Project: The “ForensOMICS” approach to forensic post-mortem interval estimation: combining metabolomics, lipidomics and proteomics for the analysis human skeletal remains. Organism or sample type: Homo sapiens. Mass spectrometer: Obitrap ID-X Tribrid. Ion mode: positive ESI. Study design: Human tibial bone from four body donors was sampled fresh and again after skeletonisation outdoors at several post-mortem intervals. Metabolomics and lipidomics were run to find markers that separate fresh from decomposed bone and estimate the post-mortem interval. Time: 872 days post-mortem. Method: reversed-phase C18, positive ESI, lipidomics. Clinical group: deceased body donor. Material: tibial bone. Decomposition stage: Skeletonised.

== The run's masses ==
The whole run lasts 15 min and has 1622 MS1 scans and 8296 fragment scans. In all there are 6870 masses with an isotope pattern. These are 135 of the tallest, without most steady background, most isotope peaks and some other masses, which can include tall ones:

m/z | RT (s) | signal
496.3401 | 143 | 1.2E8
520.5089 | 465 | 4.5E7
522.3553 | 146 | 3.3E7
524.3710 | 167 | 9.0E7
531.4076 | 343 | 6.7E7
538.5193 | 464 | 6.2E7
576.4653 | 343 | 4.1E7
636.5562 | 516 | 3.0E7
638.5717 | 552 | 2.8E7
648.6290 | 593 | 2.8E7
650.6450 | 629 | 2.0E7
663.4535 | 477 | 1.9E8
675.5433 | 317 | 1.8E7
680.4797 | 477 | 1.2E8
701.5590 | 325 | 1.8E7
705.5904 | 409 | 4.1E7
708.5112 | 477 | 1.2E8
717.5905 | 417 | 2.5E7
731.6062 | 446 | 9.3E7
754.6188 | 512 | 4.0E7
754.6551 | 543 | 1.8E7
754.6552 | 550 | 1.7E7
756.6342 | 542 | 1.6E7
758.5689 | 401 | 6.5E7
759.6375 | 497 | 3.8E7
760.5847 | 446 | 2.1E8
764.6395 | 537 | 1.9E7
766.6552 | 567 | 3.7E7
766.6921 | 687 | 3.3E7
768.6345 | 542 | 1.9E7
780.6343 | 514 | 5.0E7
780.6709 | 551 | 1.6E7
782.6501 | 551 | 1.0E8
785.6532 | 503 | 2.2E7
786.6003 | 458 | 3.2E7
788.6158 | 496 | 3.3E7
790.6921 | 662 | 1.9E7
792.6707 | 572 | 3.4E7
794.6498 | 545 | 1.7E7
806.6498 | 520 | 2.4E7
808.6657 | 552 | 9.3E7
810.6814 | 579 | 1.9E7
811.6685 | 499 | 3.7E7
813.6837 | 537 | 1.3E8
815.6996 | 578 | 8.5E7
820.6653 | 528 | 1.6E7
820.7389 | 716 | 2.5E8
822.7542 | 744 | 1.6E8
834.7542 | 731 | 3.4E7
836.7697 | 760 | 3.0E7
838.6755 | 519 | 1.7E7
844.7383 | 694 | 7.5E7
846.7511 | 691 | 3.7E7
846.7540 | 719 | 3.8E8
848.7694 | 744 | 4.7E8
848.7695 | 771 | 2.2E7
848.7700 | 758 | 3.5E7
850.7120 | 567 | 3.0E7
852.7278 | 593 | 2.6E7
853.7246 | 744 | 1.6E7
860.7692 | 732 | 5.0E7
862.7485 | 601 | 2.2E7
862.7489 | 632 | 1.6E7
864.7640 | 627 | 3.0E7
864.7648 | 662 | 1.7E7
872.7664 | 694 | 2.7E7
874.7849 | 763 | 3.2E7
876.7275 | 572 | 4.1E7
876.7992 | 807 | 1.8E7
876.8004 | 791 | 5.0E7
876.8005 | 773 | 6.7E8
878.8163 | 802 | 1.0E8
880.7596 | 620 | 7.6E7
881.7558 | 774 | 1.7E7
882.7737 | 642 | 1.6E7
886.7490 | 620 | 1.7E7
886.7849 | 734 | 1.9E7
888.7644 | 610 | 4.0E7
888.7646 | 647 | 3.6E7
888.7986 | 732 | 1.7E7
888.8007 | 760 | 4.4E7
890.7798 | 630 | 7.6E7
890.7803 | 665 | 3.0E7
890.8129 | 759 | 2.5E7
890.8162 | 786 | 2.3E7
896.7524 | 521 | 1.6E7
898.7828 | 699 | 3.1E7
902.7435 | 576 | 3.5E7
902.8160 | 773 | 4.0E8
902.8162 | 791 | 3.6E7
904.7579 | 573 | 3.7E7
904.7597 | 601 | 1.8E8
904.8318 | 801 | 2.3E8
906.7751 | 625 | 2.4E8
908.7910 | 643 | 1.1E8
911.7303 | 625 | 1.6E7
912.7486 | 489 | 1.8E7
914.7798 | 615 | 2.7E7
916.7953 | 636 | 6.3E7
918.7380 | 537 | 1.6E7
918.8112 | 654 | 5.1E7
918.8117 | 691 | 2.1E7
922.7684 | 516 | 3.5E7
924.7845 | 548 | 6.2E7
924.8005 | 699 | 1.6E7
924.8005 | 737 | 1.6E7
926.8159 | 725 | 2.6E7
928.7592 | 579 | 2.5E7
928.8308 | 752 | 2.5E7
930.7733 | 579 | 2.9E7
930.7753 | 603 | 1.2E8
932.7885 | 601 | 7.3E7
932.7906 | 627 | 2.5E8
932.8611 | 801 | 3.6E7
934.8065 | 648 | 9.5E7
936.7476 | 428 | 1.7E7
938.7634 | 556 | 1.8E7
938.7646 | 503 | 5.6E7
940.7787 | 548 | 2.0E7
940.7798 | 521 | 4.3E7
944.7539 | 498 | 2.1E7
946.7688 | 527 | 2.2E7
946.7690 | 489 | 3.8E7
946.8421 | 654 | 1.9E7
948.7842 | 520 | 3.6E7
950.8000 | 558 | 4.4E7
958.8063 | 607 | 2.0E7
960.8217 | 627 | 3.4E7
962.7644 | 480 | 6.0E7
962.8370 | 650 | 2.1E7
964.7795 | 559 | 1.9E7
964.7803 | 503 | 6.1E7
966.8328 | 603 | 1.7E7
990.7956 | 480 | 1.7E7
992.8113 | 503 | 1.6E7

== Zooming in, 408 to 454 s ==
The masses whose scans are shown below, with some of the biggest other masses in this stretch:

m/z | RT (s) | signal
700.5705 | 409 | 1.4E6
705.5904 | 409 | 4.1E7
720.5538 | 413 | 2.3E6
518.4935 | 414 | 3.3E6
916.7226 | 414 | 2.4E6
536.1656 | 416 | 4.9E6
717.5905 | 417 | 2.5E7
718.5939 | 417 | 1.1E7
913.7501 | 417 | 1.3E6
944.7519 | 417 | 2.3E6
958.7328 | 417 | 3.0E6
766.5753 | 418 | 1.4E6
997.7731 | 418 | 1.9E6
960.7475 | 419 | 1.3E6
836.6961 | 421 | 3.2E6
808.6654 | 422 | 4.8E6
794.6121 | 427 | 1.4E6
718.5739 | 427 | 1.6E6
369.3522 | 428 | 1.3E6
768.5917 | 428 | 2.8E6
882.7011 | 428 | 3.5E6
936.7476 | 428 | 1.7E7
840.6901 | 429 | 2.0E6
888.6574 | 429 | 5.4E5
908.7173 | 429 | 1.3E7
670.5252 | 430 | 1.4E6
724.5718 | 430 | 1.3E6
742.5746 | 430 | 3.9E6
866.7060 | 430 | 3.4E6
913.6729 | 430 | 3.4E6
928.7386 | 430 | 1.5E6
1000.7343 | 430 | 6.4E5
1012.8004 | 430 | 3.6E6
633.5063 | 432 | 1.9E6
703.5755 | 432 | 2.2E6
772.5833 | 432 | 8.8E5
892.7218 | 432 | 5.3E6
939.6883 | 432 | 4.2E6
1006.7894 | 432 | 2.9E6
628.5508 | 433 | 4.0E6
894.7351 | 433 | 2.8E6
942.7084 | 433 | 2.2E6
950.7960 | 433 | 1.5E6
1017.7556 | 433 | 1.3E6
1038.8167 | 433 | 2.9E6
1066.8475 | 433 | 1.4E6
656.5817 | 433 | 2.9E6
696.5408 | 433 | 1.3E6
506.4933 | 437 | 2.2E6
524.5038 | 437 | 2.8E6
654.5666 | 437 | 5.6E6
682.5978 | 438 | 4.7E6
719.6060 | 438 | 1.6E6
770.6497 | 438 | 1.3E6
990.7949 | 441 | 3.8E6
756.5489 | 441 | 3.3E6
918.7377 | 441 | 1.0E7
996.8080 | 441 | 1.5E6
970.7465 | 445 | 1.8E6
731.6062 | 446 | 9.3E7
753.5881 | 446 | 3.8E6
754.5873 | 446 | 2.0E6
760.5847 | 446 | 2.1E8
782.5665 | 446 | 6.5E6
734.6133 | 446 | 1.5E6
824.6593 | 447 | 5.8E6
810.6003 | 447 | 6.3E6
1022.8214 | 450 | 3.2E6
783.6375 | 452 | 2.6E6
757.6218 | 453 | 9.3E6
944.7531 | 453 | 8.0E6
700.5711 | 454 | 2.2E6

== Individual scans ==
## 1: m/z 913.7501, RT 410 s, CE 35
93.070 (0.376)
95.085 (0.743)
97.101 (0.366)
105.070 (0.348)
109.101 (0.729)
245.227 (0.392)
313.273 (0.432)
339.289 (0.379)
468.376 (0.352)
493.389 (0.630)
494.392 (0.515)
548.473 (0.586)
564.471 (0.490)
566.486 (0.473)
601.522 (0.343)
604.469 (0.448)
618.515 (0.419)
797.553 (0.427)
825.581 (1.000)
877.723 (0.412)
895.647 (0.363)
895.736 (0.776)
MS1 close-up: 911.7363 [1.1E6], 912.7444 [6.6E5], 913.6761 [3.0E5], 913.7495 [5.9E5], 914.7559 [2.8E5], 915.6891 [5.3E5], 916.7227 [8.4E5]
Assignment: Losses from the precursor: H2O to 895.736. Fragments with one fitting formula: 109.101 C8H13+, 105.070 C8H9+, 97.101 C7H13+, 95.085 C7H11+, 93.070 C7H9+. No confident formula. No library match.

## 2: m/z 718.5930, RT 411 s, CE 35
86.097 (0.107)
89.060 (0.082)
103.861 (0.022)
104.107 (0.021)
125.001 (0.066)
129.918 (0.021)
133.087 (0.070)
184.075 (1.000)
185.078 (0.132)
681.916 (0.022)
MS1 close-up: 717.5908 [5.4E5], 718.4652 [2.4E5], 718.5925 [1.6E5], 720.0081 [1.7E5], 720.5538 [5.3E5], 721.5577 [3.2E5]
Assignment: Lipid SM 35:1;O2 (C40H81N2O6P, [M+H]+); chains and positions are not fixed. The selected precursor is its M+1 isotope peak. The spectrum may be mixed.

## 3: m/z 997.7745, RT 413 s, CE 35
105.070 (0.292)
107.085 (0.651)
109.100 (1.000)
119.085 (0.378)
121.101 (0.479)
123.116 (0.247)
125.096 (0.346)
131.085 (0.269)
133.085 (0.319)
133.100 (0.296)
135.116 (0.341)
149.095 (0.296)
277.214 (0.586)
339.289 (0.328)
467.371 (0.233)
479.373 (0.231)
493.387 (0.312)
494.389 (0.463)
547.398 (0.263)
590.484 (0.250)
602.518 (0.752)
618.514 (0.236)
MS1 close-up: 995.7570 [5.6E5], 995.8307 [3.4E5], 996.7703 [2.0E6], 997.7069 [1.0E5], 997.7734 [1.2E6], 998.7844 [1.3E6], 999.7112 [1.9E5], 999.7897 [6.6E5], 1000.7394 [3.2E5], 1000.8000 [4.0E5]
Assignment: Fragments with one fitting formula: 131.085 C10H11+, 123.116 C9H15+, 119.085 C9H11+, 109.100 C8H13+, 107.085 C8H11+, 105.070 C8H9+. No confident formula. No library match.

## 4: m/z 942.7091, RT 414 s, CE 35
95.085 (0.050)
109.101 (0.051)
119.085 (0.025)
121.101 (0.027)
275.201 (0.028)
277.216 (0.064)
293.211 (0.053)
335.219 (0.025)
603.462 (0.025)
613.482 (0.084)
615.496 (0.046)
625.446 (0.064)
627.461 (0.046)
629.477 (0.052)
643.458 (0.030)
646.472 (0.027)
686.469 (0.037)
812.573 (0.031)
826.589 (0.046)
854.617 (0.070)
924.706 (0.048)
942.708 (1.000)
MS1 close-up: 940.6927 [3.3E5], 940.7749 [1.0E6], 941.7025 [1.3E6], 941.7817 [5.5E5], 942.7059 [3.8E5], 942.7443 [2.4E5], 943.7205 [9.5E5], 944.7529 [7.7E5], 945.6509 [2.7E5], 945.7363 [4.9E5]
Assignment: Fragments with one fitting formula: 119.085 C9H11+, 109.101 C8H13+, 95.085 C7H11+. No confident formula. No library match.

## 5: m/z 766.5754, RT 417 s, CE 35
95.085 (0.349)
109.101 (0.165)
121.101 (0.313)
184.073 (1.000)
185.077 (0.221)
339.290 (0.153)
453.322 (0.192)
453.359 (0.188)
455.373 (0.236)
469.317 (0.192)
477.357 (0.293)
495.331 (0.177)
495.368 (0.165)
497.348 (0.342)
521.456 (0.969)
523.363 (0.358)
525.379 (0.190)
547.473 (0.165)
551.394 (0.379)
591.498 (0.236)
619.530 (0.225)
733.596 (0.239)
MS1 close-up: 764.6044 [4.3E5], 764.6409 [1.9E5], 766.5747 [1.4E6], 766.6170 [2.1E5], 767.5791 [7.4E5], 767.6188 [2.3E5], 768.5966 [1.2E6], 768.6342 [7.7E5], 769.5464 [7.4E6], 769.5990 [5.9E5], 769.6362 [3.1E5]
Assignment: [M+H]+ of PC O-36:5, C44H80NO7P (rule-based lipid annotation).
Peak formulas, by exact mass:
  m/z 547.473 C35H63O4+
  m/z 521.456 C33H61O4+
  m/z 339.290 C24H37N+•
  m/z 184.073 C5H15NO4P+
  m/z 109.101 C8H13+
  m/z 95.085 C7H11+

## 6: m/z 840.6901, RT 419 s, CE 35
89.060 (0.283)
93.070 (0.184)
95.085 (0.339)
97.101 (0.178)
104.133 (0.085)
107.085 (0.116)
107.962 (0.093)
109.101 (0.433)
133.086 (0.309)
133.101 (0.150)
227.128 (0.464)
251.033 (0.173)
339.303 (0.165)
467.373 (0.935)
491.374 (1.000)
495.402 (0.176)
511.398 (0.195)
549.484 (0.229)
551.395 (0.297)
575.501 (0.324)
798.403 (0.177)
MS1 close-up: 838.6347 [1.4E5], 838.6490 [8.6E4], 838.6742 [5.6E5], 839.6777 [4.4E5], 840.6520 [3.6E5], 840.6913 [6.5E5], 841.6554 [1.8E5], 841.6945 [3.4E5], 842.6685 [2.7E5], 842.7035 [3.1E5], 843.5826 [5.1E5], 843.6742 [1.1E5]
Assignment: Fragments with one fitting formula: 109.101 C8H13+, 107.085 C8H11+, 97.101 C7H13+, 95.085 C7H11+, 93.070 C7H9+, 89.060 C4H9O2+. No confident formula. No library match.

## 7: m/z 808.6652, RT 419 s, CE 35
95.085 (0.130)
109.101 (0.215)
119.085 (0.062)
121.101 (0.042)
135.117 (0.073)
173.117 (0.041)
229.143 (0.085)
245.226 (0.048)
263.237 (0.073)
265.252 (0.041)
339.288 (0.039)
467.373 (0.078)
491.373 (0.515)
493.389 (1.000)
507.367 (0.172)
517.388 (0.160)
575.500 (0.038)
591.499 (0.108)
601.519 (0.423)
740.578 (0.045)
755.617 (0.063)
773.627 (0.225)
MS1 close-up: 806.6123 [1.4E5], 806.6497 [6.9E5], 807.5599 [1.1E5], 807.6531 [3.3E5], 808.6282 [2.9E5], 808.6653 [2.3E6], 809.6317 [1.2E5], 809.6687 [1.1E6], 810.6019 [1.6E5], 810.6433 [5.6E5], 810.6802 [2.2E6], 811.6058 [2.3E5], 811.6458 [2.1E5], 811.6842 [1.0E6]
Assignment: Best ion formula, uncertain: C48H90NO8+.
Peak formulas, by exact mass:
  m/z 773.627 C48H85O7+ (loss of H2O + NH3)
  m/z 755.617 C48H83O6+ (loss of 2 H2O + NH3)
  m/z 601.519 C39H69O4+
  m/z 591.499 C37H67O5+
  m/z 507.367 C30H51O6+
  m/z 493.389 C30H53O5+
  m/z 491.373 C30H51O5+
  m/z 467.373 C28H51O5+
  m/z 265.252 C18H33O+
  m/z 263.237 C18H31O+
  m/z 245.226 C18H29+
  m/z 229.143 C12H21O4+
  m/z 173.117 C9H17O3+
  m/z 119.085 C9H11+
  m/z 109.101 C8H13+
  m/z 95.085 C7H11+

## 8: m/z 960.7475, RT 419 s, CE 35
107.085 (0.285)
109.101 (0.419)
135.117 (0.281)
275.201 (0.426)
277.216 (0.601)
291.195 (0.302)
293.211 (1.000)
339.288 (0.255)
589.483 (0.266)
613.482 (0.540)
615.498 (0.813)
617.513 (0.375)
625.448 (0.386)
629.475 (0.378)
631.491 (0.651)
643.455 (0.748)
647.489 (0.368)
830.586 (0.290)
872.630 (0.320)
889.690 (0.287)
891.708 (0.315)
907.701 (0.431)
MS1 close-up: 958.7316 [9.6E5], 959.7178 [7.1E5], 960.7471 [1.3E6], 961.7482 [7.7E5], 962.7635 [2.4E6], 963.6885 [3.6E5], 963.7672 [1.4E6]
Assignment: Fragments with one fitting formula: 109.101 C8H13+, 107.085 C8H11+. No confident formula. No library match.

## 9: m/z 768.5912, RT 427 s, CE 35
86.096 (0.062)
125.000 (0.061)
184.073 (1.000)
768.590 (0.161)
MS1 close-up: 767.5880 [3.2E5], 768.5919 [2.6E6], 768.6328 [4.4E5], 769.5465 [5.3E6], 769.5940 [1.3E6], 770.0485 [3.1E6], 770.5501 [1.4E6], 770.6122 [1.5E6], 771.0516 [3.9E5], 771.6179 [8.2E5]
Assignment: ether phosphatidylcholine; PC O-36:4; C44H82NO7P; [M+H]+.
Peak formulas, by exact mass:
  m/z 768.590 C44H83NO7P+ (precursor)
  m/z 184.073 C5H15NO4P+
  m/z 125.000 C2H6O4P+
  m/z 86.096 C5H12N+

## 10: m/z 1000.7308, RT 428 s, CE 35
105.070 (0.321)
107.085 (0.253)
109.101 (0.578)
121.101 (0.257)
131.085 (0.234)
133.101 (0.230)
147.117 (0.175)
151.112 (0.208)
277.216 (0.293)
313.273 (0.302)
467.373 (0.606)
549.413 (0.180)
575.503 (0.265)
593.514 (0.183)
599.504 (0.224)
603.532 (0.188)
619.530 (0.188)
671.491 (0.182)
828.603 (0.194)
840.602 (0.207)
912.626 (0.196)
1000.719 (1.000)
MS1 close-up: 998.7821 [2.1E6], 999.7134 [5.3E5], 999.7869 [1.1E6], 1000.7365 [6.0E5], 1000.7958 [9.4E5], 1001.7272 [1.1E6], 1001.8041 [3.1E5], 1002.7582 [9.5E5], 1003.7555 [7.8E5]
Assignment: Fragments with one fitting formula: 151.112 C10H15O+, 147.117 C11H15+, 131.085 C10H11+, 109.101 C8H13+, 107.085 C8H11+, 105.070 C8H9+. No confident formula. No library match. The spectrum may be mixed.

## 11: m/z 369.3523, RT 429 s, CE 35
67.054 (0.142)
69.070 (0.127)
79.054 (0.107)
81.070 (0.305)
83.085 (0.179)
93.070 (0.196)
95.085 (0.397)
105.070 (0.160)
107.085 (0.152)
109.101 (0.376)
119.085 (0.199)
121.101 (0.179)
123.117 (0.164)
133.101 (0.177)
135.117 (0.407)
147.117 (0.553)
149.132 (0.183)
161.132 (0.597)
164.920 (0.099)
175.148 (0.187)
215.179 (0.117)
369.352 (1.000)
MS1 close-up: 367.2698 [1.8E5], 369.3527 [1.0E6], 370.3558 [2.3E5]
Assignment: The ion is C27H45+.
Peak formulas, by exact mass:
  m/z 369.352 C27H45+ (precursor)
  m/z 215.179 C16H23+
  m/z 175.148 C13H19+
  m/z 161.132 C12H17+
  m/z 149.132 C11H17+
  m/z 147.117 C11H15+
  m/z 123.117 C9H15+
  m/z 119.085 C9H11+
  m/z 109.101 C8H13+
  m/z 107.085 C8H11+
  m/z 105.070 C8H9+
  m/z 95.085 C7H11+
  m/z 93.070 C7H9+
  m/z 83.085 C6H11+
  m/z 81.070 C6H9+
  m/z 79.054 C6H7+
  m/z 69.070 C5H9+
  m/z 67.054 C5H7+

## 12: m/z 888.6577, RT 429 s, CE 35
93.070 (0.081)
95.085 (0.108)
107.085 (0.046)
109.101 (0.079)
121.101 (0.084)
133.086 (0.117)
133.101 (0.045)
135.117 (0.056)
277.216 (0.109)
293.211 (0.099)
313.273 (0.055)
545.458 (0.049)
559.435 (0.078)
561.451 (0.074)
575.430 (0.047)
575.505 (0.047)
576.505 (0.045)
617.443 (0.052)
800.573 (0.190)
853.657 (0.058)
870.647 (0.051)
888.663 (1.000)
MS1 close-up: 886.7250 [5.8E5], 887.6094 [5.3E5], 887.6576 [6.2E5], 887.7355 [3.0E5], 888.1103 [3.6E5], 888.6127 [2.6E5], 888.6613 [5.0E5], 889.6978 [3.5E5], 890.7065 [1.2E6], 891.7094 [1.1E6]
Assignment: Fragments with one fitting formula: 109.101 C8H13+, 107.085 C8H11+, 95.085 C7H11+, 93.070 C7H9+. No confident formula. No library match. The spectrum may be mixed.

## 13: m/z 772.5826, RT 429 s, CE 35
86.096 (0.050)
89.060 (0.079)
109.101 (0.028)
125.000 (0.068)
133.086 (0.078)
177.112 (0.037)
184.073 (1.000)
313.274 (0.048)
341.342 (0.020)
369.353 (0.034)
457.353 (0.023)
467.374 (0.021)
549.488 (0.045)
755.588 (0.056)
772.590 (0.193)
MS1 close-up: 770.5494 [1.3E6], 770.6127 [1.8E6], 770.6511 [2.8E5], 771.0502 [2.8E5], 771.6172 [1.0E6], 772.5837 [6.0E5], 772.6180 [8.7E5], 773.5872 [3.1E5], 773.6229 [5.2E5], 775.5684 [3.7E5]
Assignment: Best ion formula, uncertain: C43H83NO8P+.
Peak formulas, by exact mass:
  m/z 772.590 C43H83NO8P+ (precursor)
  m/z 549.488 C35H65O4+
  m/z 313.274 C19H37O3+
  m/z 184.073 C5H15NO4P+
  m/z 125.000 C2H6O4P+
  m/z 86.096 C5H12N+

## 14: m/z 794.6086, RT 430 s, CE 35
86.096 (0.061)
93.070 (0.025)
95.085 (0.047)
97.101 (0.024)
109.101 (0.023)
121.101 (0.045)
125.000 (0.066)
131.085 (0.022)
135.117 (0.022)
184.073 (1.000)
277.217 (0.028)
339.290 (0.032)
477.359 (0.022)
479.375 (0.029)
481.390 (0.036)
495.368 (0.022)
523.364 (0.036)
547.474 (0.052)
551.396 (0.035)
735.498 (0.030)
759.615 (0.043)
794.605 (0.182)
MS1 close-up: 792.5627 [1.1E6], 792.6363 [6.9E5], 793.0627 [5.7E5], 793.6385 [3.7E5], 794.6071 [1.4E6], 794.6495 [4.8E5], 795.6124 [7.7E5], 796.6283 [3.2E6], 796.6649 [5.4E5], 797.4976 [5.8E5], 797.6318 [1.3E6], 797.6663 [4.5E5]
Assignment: [M+H]+ of PC O-38:5, C46H84NO7P (rule-based lipid annotation).
Peak formulas, by exact mass:
  m/z 794.605 C46H85NO7P+ (precursor)
  m/z 184.073 C5H15NO4P+
  m/z 125.000 C2H6O4P+
  m/z 95.085 C7H11+
  m/z 86.096 C5H12N+

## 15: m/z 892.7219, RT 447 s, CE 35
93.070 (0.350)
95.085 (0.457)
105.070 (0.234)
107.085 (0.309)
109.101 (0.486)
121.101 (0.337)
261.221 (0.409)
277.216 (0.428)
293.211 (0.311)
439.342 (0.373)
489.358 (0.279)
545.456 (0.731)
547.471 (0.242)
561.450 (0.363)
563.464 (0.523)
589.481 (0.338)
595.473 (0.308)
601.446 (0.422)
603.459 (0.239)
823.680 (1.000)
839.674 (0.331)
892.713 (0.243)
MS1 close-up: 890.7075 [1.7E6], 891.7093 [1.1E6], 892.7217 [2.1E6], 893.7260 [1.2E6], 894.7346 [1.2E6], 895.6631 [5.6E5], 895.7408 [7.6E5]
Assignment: Best ion formula, uncertain: C53H98NO9+. Another ion of the same compound would help confirm this.
Peak formulas, by exact mass:
  m/z 892.713 C53H98NO9+ (precursor)
  m/z 839.674 C53H91O7+ (loss of 2 H2O + NH3)
  m/z 603.459 C37H63O6+
  m/z 589.481 C37H65O5+
  m/z 563.464 C35H63O5+
  m/z 561.450 C35H61O5+
  m/z 547.471 C35H63O4+
  m/z 545.456 C35H61O4+
  m/z 489.358 C30H49O5+
  m/z 439.342 C26H47O5+
  m/z 293.211 C18H29O3+
  m/z 277.216 C18H29O2+
  m/z 261.221 C18H29O+
  m/z 109.101 C8H13+
  m/z 107.085 C8H11+
  m/z 105.070 C8H9+
  m/z 95.085 C7H11+
  m/z 93.070 C7H9+

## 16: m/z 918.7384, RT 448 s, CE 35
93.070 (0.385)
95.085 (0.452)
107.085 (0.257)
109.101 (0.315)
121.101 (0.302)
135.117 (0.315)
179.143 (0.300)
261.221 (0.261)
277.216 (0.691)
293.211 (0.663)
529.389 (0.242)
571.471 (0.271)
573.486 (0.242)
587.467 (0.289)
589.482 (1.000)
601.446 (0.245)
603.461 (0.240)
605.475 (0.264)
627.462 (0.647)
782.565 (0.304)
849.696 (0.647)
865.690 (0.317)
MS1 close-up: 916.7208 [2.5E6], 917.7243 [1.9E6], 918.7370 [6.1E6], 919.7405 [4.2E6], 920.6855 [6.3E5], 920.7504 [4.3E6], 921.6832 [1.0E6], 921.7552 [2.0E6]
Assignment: Best ion formula, uncertain: C55H100NO9+.
Peak formulas, by exact mass:
  m/z 865.690 C55H93O7+ (loss of 2 H2O + NH3)
  m/z 605.475 C37H65O6+
  m/z 603.461 C37H63O6+
  m/z 601.446 C37H61O6+
  m/z 589.482 C37H65O5+
  m/z 587.467 C37H63O5+
  m/z 573.486 C37H65O4+
  m/z 571.471 C37H63O4+
  m/z 529.389 C33H53O5+
  m/z 293.211 C18H29O3+
  m/z 277.216 C18H29O2+
  m/z 261.221 C18H29O+
  m/z 179.143 C12H19O+
  m/z 109.101 C8H13+
  m/z 107.085 C8H11+
  m/z 95.085 C7H11+
  m/z 93.070 C7H9+

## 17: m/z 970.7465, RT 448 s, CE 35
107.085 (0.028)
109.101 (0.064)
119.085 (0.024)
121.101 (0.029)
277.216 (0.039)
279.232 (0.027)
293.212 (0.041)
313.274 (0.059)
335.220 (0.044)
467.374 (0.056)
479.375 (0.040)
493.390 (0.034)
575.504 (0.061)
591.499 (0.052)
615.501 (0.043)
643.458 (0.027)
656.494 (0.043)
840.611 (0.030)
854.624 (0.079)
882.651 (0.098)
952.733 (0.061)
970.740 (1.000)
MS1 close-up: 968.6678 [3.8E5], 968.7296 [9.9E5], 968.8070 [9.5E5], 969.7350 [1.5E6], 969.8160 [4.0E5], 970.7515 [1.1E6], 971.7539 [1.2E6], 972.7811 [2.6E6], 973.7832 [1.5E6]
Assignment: Losses from the precursor: H2O to 952.733. Fragments with one fitting formula: 119.085 C9H11+, 109.101 C8H13+, 107.085 C8H11+. No confident formula. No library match.

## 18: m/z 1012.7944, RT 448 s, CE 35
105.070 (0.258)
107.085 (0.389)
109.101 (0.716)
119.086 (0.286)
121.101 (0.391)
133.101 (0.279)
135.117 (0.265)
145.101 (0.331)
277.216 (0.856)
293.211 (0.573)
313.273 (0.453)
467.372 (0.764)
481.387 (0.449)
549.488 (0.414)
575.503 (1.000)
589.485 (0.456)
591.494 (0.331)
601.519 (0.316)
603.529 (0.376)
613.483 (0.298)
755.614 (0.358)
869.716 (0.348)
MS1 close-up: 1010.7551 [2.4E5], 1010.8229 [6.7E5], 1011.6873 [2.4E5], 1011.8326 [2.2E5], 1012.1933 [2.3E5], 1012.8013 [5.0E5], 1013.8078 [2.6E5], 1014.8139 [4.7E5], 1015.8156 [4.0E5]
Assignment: Fragments with one fitting formula: 145.101 C11H13+, 119.086 C9H11+, 109.101 C8H13+, 107.085 C8H11+, 105.070 C8H9+. No confident formula. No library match.

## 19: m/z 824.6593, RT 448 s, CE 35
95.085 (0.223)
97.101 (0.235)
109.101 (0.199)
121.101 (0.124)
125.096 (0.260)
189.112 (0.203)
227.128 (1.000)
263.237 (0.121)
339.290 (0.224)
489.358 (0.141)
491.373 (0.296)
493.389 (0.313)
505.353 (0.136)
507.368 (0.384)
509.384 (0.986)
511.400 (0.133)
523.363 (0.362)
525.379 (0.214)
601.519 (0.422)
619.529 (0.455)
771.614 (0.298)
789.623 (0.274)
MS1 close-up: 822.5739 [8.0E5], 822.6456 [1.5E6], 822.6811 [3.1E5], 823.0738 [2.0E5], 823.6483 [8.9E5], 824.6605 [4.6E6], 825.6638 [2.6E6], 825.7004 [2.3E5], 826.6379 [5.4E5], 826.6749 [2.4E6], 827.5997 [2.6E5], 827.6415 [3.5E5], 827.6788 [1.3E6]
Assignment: Best ion formula, uncertain: C48H90NO9+.
Peak formulas, by exact mass:
  m/z 789.623 C48H85O8+ (loss of H2O + NH3)
  m/z 771.614 C48H83O7+ (loss of 2 H2O + NH3)
  m/z 619.529 C39H71O5+
  m/z 601.519 C39H69O4+
  m/z 525.379 C30H53O7+
  m/z 523.363 C30H51O7+
  m/z 511.400 C30H55O6+
  m/z 509.384 C30H53O6+
  m/z 507.368 C30H51O6+
  m/z 493.389 C30H53O5+
  m/z 491.373 C30H51O5+
  m/z 339.290 C21H39O3+
  m/z 263.237 C18H31O+
  m/z 227.128 C12H19O4+
  m/z 189.112 C9H17O4+
  m/z 125.096 C8H13O+
  m/z 109.101 C8H13+
  m/z 97.101 C7H13+
  m/z 95.085 C7H11+

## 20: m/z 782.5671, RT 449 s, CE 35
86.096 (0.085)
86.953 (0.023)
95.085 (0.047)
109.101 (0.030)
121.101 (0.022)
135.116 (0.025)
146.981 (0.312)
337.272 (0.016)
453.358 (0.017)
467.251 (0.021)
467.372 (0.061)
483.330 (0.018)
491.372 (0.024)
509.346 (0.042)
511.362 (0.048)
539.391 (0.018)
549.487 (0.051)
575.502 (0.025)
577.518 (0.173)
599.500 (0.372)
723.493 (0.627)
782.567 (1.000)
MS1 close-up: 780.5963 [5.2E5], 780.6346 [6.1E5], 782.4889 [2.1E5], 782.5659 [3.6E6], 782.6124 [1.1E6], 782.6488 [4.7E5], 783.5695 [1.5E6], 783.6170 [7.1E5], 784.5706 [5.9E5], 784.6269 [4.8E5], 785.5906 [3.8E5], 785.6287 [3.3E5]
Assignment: Best ion formula, uncertain: C42H82NNaO8P+. Class: Glycerophospholipids.
Peak formulas, by exact mass:
  m/z 782.567 C42H82NNaO8P+ (precursor)
  m/z 723.493 C39H73NaO8P+ (loss of C3H9N)
  m/z 467.372 C28H51O5+
  m/z 146.981 C2H5NaO4P+
  m/z 109.101 C8H13+
  m/z 95.085 C7H11+
  m/z 86.096 C5H12N+

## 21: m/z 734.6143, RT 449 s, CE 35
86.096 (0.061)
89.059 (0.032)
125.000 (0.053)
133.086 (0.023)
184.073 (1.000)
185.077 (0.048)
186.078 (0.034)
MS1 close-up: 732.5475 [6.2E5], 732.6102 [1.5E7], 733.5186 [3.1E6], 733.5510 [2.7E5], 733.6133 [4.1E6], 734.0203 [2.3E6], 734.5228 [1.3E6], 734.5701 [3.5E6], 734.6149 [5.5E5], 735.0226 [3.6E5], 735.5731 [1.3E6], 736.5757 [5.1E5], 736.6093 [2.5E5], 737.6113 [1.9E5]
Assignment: Fragments with one fitting formula: 86.096 C5H12N+. Tentative formulas, best first: C40H85N3O6P+ 0.14. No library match. The spectrum may be mixed.

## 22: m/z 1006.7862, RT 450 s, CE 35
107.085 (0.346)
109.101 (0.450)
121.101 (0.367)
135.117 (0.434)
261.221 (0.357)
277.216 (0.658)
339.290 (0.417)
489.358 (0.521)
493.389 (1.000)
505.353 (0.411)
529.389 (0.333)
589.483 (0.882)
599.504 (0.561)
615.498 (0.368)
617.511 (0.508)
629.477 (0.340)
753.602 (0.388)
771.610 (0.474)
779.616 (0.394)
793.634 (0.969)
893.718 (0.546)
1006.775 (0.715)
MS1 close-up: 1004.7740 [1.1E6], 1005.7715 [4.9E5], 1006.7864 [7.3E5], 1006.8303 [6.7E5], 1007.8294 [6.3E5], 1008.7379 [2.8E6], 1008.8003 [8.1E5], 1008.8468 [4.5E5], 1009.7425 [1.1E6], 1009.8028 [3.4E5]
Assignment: Fragments with one fitting formula: 109.101 C8H13+, 107.085 C8H11+. No confident formula. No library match.

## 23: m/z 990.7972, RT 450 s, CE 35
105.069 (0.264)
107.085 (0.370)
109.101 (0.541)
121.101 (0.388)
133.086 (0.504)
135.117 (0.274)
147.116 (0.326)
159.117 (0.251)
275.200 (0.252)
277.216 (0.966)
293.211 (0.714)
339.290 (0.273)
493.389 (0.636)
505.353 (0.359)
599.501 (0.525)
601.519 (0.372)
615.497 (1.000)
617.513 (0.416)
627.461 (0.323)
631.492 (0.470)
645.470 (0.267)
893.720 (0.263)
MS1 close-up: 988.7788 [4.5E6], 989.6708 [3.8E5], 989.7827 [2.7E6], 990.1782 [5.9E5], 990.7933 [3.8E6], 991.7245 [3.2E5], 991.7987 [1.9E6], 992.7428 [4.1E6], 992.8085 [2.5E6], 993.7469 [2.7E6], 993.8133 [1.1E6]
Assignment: Fragments with one fitting formula: 159.117 C12H15+, 147.116 C11H15+, 109.101 C8H13+, 107.085 C8H11+, 105.069 C8H9+. No confident formula. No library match.

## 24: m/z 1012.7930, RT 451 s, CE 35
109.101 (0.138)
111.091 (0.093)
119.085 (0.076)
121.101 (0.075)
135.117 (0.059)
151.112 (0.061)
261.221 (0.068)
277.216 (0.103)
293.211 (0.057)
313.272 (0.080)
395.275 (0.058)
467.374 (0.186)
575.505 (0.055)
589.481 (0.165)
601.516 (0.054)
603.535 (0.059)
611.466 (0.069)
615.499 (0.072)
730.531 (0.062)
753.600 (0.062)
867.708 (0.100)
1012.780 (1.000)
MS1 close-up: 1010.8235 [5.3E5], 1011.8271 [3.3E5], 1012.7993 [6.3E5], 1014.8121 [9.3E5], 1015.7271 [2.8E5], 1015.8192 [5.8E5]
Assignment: Fragments with one fitting formula: 151.112 C10H15O+, 119.085 C9H11+, 111.091 C6H11N2+, 109.101 C8H13+. No confident formula. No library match.

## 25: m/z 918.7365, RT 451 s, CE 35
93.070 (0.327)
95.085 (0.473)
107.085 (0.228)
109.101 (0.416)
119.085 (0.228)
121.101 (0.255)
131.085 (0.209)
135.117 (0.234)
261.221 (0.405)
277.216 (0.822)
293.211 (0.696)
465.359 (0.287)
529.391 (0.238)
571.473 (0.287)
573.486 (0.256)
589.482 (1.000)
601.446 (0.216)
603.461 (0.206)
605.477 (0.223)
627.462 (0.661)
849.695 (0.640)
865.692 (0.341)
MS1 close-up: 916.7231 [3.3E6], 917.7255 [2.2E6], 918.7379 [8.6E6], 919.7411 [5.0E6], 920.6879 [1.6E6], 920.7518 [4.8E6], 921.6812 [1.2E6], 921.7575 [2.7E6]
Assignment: Best ion formula, uncertain: C55H100NO9+.
Peak formulas, by exact mass:
  m/z 865.692 C55H93O7+ (loss of 2 H2O + NH3)
  m/z 605.477 C37H65O6+
  m/z 603.461 C37H63O6+
  m/z 601.446 C37H61O6+
  m/z 589.482 C37H65O5+
  m/z 573.486 C37H65O4+
  m/z 571.473 C37H63O4+
  m/z 293.211 C18H29O3+
  m/z 277.216 C18H29O2+
  m/z 261.221 C18H29O+
  m/z 131.085 C10H11+
  m/z 119.085 C9H11+
  m/z 109.101 C8H13+
  m/z 107.085 C8H11+
  m/z 95.085 C7H11+
  m/z 93.070 C7H9+

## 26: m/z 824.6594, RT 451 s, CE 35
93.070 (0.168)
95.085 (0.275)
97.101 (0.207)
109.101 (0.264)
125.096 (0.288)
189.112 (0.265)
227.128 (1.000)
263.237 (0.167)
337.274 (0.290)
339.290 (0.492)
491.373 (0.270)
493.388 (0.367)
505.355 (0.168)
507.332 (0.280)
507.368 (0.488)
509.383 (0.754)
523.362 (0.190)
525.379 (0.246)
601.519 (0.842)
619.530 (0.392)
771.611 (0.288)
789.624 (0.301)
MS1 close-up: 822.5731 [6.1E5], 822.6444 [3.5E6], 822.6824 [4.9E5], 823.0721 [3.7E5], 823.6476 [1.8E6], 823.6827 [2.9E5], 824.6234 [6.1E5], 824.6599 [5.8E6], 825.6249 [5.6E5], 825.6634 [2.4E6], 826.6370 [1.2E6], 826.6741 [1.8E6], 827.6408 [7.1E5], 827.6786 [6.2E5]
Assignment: Best ion formula, uncertain: C48H90NO9+.
Peak formulas, by exact mass:
  m/z 789.624 C48H85O8+ (loss of H2O + NH3)
  m/z 771.611 C48H83O7+ (loss of 2 H2O + NH3)
  m/z 619.530 C39H71O5+
  m/z 601.519 C39H69O4+
  m/z 525.379 C30H53O7+
  m/z 523.362 C30H51O7+
  m/z 509.383 C30H53O6+
  m/z 507.368 C30H51O6+
  m/z 493.388 C30H53O5+
  m/z 491.373 C30H51O5+
  m/z 339.290 C21H39O3+
  m/z 337.274 C21H37O3+
  m/z 263.237 C18H31O+
  m/z 227.128 C12H19O4+
  m/z 189.112 C9H17O4+
  m/z 125.096 C8H13O+
  m/z 109.101 C8H13+
  m/z 97.101 C7H13+
  m/z 95.085 C7H11+
  m/z 93.070 C7H9+

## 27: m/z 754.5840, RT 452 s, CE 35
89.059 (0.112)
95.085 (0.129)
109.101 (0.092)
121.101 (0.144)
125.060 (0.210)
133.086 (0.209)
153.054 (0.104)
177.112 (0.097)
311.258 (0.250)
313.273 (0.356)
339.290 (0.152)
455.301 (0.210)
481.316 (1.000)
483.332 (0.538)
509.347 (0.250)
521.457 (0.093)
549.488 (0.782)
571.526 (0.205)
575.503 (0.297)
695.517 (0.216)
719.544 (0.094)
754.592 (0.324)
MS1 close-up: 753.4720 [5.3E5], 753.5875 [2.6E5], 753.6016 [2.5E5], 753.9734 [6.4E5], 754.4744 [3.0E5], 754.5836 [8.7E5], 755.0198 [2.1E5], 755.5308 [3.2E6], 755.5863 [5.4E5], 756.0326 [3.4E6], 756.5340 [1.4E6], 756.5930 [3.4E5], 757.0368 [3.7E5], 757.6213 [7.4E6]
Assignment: Fragments with one fitting formula: 153.054 C8H9O3+, 125.060 C7H9O2+, 109.101 C8H13+, 95.085 C7H11+, 89.059 C4H9O2+. No confident formula. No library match. The spectrum may be mixed.

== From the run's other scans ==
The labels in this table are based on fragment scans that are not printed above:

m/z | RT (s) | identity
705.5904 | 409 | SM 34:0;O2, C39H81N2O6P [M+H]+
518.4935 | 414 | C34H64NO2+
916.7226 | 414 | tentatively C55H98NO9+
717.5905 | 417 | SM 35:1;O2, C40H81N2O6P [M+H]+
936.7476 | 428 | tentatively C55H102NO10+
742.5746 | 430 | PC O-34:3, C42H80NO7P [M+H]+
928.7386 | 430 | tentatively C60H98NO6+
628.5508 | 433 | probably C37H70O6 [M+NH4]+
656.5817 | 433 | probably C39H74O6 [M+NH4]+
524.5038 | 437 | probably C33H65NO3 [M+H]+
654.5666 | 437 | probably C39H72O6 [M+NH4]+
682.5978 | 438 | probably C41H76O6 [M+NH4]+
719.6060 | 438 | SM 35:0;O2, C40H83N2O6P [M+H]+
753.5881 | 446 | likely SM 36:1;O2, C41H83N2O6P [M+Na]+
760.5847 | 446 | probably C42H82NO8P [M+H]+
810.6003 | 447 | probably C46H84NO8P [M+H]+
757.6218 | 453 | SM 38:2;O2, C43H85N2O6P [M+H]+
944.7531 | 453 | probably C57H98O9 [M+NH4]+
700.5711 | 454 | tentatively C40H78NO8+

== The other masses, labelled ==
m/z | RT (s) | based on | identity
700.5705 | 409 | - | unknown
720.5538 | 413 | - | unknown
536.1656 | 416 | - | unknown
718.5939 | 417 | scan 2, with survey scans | probably an isotope peak of 717.5905
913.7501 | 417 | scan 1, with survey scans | probably an isotope peak of 912.7448
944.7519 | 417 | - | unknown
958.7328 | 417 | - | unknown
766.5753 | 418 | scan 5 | PC O-36:5, C44H80NO7P [M+H]+
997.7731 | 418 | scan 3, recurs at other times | unknown (perhaps background, or a peak's tail)
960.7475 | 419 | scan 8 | unknown
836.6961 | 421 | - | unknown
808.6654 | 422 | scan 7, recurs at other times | tentatively C48H90NO8+ (perhaps background, or a peak's tail)
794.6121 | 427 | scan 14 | PC O-38:5, C46H84NO7P [M+H]+
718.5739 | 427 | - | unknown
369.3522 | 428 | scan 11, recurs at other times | C27H45+ (perhaps background, or a peak's tail)
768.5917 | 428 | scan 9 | PC O-36:4, C44H82NO7P [M+H]+
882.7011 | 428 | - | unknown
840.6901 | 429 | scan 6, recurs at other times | unknown (perhaps background, or a peak's tail)
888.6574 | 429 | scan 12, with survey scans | probably an isotope peak of 887.6575
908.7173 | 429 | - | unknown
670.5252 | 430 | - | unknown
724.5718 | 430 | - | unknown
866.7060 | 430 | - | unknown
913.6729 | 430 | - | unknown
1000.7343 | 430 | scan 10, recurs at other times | unknown (perhaps background, or a peak's tail)
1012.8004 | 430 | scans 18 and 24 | unknown
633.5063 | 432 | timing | probably [M+Na]+ of the molecule that gives 628.5508 (C37H70O6)
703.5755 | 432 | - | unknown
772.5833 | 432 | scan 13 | tentatively C43H83NO8P+
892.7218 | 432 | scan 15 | tentatively C53H98NO9+
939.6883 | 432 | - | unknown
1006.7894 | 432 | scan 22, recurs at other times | unknown (perhaps background, or a peak's tail)
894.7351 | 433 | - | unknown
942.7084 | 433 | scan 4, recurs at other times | unknown (perhaps background, or a peak's tail)
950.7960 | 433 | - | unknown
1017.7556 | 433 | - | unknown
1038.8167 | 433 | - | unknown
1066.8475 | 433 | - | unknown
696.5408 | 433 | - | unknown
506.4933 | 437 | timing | probably [M+H-H2O]+ of the molecule that gives 524.5038 (C33H65NO3)
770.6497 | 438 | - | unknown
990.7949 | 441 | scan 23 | unknown
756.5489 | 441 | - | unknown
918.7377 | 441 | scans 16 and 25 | tentatively C55H100NO9+
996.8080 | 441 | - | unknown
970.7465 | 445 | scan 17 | unknown
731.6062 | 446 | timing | probably [M+H]+ of the molecule that gives 753.5881 (likely SM 36:1;O2)
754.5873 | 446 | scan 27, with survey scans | probably an isotope peak of 753.5881
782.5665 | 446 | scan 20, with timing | probably [M+Na]+ of the molecule that gives 760.5847 (C42H82NO8P)
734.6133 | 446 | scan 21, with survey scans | probably an isotope peak of 731.6062
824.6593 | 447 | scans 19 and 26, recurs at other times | tentatively C48H90NO9+ (perhaps background, or a peak's tail)
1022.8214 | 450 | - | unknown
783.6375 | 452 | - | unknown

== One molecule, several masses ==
- At 433 s, 2 masses probably come from one molecule, C37H70O6: 628.5508 [M+NH4]+ and 633.5063 [M+Na]+.
- At 437 s, 2 masses probably come from one molecule, C33H65NO3: 524.5038 [M+H]+ and 506.4933 [M+H-H2O]+.
- At 446 s, 2 masses probably come from one molecule, likely SM 36:1;O2 (C41H83N2O6P): 753.5881 [M+Na]+ and 731.6062 [M+H]+.
- At 446 s, 2 masses probably come from one molecule, C42H82NO8P: 760.5847 [M+H]+ and 782.5665 [M+Na]+.